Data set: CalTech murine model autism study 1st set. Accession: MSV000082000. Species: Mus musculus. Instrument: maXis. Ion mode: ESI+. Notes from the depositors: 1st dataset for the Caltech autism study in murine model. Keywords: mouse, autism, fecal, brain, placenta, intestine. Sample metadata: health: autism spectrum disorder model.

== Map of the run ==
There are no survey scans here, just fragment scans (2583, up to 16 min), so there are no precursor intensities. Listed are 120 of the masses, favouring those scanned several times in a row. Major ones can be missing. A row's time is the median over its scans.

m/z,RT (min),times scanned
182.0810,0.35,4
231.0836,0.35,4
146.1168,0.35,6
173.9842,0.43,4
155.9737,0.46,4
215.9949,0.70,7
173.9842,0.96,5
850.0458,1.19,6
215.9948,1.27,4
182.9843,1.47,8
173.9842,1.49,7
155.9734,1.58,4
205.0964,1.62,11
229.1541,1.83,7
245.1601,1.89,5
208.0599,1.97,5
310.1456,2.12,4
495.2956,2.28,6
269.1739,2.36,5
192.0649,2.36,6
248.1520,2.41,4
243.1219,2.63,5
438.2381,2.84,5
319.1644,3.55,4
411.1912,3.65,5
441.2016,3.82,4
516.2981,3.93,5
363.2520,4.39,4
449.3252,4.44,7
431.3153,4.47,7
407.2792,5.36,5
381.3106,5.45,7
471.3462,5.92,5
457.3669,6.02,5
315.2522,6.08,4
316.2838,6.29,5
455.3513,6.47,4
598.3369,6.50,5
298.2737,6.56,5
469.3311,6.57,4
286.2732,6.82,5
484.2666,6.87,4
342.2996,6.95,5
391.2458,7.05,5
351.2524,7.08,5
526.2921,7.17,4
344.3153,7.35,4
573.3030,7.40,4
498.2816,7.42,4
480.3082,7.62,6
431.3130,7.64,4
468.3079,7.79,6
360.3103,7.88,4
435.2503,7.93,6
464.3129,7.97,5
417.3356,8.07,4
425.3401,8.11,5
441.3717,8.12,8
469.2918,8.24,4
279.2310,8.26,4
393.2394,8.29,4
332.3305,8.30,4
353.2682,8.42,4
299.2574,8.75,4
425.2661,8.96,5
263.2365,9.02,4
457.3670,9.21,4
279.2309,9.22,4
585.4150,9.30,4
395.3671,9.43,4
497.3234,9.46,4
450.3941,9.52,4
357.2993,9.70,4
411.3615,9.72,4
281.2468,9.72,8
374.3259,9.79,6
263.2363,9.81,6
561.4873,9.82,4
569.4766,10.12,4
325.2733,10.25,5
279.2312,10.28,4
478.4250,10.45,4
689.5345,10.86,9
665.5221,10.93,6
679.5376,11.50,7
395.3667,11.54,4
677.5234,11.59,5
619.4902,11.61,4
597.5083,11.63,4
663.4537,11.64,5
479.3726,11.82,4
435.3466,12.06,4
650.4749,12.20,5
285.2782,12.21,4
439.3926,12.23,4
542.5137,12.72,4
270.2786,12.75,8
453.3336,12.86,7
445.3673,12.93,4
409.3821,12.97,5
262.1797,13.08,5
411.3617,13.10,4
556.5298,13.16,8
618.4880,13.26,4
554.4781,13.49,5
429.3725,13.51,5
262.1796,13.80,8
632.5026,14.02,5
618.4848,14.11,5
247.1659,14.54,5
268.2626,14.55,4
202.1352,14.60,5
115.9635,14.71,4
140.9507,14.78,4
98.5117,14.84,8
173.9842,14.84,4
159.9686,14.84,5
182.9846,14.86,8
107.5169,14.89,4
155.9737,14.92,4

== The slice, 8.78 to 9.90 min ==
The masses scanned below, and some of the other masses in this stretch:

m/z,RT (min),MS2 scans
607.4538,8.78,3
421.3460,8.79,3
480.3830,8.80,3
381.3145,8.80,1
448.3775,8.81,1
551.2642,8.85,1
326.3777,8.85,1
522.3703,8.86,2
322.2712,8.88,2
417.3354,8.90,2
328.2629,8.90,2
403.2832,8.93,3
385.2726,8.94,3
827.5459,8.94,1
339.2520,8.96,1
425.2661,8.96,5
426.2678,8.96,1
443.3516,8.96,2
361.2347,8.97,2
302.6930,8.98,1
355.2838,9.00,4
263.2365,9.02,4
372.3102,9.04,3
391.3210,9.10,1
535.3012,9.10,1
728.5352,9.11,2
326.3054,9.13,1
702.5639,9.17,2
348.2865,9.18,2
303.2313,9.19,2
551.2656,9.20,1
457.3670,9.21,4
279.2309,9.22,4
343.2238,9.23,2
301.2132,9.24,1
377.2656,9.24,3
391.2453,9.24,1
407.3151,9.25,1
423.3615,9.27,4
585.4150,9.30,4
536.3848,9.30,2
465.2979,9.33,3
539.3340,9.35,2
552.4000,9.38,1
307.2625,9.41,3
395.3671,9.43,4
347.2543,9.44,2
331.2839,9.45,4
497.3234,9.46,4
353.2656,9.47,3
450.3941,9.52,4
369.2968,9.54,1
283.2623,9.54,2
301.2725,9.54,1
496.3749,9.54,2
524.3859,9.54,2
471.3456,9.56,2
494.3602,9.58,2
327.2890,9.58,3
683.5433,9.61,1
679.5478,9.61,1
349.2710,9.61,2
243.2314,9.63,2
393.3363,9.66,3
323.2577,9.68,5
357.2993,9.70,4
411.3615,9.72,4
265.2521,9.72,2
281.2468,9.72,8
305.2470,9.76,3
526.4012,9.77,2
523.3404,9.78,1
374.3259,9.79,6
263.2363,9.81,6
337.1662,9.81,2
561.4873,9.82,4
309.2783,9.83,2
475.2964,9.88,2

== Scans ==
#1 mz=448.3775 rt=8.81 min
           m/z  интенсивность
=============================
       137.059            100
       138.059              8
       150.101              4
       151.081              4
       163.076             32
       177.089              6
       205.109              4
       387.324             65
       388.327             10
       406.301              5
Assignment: Composition C28H50NO3+; not identified further.
Annotated peaks: 137.059 C8H9O2+; 163.076 C10H11O2+; 387.324 C26H43O2+ (loss of C2H7NO)

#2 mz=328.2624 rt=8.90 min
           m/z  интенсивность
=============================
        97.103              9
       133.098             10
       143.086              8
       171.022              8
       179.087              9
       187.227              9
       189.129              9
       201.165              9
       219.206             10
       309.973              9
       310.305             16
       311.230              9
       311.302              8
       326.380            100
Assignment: Not annotated.

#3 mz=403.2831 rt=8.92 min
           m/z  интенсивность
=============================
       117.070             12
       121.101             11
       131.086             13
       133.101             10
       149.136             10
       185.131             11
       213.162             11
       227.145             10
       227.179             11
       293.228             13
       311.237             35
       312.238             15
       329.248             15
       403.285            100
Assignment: Low-mass fragments fit 121.101 C9H13+, 117.070 C9H9+.

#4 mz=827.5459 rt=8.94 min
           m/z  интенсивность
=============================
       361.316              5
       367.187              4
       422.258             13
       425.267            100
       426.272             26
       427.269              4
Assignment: Composition C50H76NaO8+; not identified further.
Annotated peaks: 367.187 C21H28NaO4+; 422.258 C31H34O+•; 425.267 C27H37O4+

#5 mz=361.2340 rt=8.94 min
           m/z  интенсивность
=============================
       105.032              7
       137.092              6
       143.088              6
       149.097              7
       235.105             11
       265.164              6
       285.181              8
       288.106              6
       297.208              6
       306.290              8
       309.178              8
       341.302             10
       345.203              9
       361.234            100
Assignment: Composition C20H34NaO4+; not identified further. This scan alone may not settle the call.

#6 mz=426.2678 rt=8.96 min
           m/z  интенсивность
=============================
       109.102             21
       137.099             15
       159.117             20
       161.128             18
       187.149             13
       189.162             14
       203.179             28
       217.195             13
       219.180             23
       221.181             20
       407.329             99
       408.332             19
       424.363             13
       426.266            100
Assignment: Low-mass fragments fit 161.128 C7H17N2O2+, 159.117 C12H15+.

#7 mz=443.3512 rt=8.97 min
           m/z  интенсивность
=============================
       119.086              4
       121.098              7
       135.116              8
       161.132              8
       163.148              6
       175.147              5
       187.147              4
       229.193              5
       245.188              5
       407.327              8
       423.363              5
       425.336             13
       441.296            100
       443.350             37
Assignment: Composition C29H47O3+; not identified further. This scan alone may not settle the call. Some main peaks are unassigned, so the spectrum may be mixed.

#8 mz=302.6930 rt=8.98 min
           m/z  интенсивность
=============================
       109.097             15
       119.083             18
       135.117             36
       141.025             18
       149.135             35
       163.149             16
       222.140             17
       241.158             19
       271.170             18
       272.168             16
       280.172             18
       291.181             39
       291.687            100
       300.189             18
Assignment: Not annotated.

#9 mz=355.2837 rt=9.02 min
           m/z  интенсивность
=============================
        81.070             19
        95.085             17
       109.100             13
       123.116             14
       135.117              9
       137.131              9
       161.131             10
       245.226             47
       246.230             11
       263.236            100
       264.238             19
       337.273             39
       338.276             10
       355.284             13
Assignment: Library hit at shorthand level: MG 18:2 | C21H38O4 | [M+H]+. The chain is known only by its carbons and double bonds.
Annotated peaks: 81.070 C6H9+; 95.085 C7H11+; 109.100 C8H13+; 123.116 C9H15+; 135.117 C10H15+; 137.131 C10H17+; 161.131 C12H17+; 245.226 C18H29+; 263.236 C18H31O+ (loss of C3H8O3); 337.273 C21H37O3+ (loss of H2O); 355.284 precursor

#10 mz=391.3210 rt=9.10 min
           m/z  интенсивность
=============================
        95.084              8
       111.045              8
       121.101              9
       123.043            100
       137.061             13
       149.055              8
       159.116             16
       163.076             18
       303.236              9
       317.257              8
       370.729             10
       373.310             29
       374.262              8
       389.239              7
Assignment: Losses from the precursor: H2O to 373.310. Low-mass fragments fit 159.116 C12H15+, 121.101 C9H13+.

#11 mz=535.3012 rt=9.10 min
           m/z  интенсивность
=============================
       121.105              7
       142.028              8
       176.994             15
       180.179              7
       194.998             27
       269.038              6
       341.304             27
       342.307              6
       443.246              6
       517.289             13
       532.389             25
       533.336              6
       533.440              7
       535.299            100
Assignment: Losses from the precursor: H2O to 517.289.

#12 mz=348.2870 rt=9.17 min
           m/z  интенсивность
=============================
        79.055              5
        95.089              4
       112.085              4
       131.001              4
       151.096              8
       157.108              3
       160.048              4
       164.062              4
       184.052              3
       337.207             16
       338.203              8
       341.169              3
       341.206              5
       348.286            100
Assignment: Composition C20H39NNaO2+; not identified further. Another ion of the same compound would help confirm this.

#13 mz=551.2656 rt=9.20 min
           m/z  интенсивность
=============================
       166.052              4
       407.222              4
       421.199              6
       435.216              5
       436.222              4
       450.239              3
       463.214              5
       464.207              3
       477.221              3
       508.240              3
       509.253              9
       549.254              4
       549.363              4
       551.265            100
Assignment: Losses from the precursor: C2H2O to 509.253.

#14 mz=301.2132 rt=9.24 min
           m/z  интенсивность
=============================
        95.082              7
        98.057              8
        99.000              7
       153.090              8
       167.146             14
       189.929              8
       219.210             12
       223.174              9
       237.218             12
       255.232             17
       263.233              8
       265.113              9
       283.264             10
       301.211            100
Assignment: Composition C18H30NaO2+; not identified further. Another ion of the same compound would help confirm this.

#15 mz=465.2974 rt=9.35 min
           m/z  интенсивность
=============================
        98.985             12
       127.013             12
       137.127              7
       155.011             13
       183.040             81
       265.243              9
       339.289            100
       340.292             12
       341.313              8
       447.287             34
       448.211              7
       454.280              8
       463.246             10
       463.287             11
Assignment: Composition C23H46O7P+; not identified further. This scan alone may not settle the call.

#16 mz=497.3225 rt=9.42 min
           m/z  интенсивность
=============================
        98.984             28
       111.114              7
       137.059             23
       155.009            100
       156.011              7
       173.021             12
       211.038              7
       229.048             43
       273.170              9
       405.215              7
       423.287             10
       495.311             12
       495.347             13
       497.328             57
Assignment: Low-mass fragments fit 137.059 C8H9O2+.

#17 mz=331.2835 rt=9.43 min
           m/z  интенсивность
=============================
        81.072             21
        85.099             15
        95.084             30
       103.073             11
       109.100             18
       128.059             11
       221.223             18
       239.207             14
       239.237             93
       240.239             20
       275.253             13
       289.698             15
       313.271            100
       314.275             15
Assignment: Composition C19H39O4+; not identified further.

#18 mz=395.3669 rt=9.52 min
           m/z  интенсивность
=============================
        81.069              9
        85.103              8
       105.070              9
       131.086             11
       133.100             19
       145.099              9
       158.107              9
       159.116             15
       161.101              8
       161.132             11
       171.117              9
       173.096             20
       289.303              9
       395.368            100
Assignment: Ion formula probably C29H47+. This scan alone may not settle the call.

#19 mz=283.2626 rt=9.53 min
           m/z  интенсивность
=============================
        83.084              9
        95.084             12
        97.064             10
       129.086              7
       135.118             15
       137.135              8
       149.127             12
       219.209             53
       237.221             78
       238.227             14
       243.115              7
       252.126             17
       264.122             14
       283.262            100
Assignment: Composition C18H35O2+; not identified further.

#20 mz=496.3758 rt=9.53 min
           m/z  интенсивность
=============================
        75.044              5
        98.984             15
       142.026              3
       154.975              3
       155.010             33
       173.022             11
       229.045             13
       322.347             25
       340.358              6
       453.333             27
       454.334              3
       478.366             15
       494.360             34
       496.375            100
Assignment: Composition C25H55NO6P+; not identified further.

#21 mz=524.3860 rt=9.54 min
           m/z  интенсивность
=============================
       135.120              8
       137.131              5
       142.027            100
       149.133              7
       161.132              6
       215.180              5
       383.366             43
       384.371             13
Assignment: C30H55NO4P+; most likely C30H54NO4P as [M+H]+. No structure assigned. Class: Steroids and steroid derivatives. This scan alone may not settle the call.
Candidates for C30H54NO4P [M+H]+, with the chance of each: CC(C)C(C)CCC(C)C1CCC2C3CC=C4CC(OP(=O)(O)OCCN)CCC4(C)C3CCC12C (in silico), p=0.07; CC(C)CCCCC(C)C1CCC2C3CC=C4CC(OP(=O)(O)OCCN)CCC4(C)C3CCC12C (in silico), p=0.03; none of these, p=0.90
Annotated peaks: 137.131 C10H17+; 142.027 C2H9NO4P+; 149.133 C11H17+; 161.132 C12H17+; 383.366 C28H47+

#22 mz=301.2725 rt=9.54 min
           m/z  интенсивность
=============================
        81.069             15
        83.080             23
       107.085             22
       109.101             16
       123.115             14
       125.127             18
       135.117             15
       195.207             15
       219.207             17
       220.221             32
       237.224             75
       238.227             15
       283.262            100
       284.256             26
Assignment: Ion formula probably C18H37O3+. Some main peaks are unassigned, so the spectrum may be mixed.

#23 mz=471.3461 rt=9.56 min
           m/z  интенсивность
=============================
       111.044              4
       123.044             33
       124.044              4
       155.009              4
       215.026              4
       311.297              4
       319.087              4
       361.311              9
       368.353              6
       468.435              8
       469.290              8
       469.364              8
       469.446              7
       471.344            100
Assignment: Composition C30H47O4+; not identified further.

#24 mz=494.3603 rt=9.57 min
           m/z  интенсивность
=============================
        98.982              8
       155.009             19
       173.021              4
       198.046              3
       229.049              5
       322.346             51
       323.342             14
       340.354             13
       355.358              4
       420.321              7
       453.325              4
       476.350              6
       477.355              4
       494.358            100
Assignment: [M+H]+ of LPE O-20:1, C25H52NO6P.

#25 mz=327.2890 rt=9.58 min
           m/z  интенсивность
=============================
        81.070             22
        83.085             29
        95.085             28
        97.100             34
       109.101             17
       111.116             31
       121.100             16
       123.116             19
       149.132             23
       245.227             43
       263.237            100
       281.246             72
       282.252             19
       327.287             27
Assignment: Composition C20H39O3+; not identified further. Class: Fatty Acyls.
Annotated peaks: 81.070 C6H9+; 83.085 C6H11+; 95.085 C7H11+; 97.100 C7H13+; 109.101 C8H13+; 111.116 C8H15+; 121.100 C9H13+; 123.116 C9H15+; 149.132 C11H17+; 281.246 C18H33O2+ (loss of C2H6O); 327.287 precursor

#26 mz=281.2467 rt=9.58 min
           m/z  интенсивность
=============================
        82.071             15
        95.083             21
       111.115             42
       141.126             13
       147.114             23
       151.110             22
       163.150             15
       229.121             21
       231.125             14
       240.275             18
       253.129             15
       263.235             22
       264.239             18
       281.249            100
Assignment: Losses from the precursor: H2O to 263.235.

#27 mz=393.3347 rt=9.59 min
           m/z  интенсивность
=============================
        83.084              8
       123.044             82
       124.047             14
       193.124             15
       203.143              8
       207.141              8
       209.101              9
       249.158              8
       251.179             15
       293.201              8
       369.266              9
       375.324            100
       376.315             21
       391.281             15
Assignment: Ion formula probably C25H45O3+.
Annotated peaks: 123.044 C7H7O2+; 203.143 C14H19O+; 375.324 C25H43O2+ (loss of H2O)

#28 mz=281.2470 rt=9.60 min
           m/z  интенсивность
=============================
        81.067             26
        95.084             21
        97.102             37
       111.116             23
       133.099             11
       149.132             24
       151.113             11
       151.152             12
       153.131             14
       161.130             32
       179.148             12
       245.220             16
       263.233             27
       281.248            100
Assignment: Low-mass fragments fit 149.132 C11H17+, 111.116 C8H15+.

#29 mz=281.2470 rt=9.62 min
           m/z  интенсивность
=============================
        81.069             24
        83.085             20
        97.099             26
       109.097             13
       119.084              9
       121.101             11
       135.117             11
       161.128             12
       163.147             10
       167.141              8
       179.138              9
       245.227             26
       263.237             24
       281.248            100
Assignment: Composition C18H33O2+; not identified further.

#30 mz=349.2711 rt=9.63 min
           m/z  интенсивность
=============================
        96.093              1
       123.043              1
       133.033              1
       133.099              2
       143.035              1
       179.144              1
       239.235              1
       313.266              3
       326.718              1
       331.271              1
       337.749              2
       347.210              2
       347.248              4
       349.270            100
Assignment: Composition C20H38NaO3+; not identified further. Another ion of the same compound would help confirm this.

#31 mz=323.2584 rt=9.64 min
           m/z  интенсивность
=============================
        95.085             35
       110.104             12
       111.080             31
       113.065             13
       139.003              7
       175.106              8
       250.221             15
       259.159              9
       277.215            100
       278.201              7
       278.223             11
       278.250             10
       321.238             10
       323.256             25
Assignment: Ion formula probably C20H35O3+.
Annotated peaks: 95.085 C7H11+; 111.080 C7H11O+; 277.215 C18H29O2+ (loss of C2H6O); 278.223 C18H30O2+•; 323.256 precursor

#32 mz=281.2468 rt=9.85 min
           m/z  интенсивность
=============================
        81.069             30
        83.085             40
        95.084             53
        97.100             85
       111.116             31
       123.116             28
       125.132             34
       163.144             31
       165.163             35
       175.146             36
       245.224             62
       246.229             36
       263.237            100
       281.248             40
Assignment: Composition C18H33O2+; not identified further. This scan alone may not settle the call.

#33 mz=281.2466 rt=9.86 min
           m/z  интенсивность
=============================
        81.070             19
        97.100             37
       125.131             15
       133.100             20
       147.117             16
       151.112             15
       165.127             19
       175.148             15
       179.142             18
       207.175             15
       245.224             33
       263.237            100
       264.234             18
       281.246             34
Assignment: Composition C18H33O2+; not identified further. This scan alone may not settle the call.
Annotated peaks: 81.070 C6H9+; 97.100 C7H13+; 125.131 C9H17+; 133.100 C10H13+; 147.117 C11H15+; 165.127 C11H17O+; 179.142 C12H19O+; 263.237 C18H31O+ (loss of H2O); 281.246 precursor

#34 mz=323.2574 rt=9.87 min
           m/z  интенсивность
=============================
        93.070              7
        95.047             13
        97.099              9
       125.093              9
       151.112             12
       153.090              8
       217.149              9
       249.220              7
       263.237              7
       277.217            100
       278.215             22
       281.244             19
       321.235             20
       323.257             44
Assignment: C20H35O3+; most likely C20H34O3 as [M+H]+. No structure assigned.

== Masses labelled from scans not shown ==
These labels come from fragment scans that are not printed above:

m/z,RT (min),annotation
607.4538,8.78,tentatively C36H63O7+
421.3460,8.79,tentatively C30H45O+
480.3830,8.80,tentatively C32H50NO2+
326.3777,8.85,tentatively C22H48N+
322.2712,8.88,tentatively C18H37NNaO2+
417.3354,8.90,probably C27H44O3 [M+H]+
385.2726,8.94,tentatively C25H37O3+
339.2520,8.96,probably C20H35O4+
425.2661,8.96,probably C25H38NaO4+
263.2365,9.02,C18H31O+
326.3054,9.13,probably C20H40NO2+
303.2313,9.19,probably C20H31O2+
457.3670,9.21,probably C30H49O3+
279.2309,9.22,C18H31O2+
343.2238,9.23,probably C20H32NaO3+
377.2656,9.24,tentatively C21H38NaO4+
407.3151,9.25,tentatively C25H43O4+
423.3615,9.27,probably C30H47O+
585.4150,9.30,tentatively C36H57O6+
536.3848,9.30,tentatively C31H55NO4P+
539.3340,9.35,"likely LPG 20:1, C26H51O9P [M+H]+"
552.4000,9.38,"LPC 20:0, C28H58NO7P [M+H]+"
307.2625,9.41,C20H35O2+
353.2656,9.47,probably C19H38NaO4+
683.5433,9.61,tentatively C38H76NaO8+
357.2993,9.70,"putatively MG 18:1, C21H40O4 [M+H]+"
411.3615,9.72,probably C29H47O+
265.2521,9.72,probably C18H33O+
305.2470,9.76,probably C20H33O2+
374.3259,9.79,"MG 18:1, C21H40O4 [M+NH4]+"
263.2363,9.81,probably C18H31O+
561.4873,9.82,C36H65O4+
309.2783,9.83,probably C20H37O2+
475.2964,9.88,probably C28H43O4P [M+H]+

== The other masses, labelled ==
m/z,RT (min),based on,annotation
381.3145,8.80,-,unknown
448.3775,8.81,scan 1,C28H50NO3+
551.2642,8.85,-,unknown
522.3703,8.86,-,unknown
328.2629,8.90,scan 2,unknown
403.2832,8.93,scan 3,unknown
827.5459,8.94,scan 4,C50H76NaO8+
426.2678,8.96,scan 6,unknown
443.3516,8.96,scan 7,probably C29H47O3+ (the spectrum may be mixed)
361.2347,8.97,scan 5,probably C20H34NaO4+
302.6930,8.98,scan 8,unknown
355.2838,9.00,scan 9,"putatively MG 18:2, C21H38O4 [M+H]+"
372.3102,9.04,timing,probably [M+NH4]+ of the molecule that gives 355.2838 (putatively MG 18:2)
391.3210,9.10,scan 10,unknown
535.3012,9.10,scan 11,unknown
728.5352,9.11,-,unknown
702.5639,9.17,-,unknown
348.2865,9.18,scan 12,probably C20H39NNaO2+
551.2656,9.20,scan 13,unknown
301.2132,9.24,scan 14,probably C18H30NaO2+
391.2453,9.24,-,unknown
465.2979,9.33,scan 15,probably C23H46O7P+
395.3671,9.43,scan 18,tentatively C29H47+
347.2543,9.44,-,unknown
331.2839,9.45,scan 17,probably C19H39O4+
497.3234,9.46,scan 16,unknown
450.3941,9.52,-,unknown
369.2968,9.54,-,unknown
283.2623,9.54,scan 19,probably C18H35O2+
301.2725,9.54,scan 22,tentatively C18H37O3+ (the spectrum may be mixed)
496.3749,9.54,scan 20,probably C25H55NO6P+
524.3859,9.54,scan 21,probably C30H54NO4P [M+H]+
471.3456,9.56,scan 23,probably C30H47O4+
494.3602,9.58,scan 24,"likely LPE O-20:1, C25H52NO6P [M+H]+"
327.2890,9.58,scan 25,C20H39O3+
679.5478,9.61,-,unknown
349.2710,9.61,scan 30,probably C20H38NaO3+
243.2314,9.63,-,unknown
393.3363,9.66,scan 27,tentatively C25H45O3+
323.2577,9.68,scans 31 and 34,probably C20H34O3 [M+H]+
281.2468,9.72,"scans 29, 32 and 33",probably C18H33O2+
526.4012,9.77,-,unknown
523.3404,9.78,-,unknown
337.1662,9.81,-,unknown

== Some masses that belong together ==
- At 9.00 min, 2 masses probably come from one molecule, putatively MG 18:2 (C21H38O4): 355.2838 [M+H]+ and 372.3102 [M+NH4]+.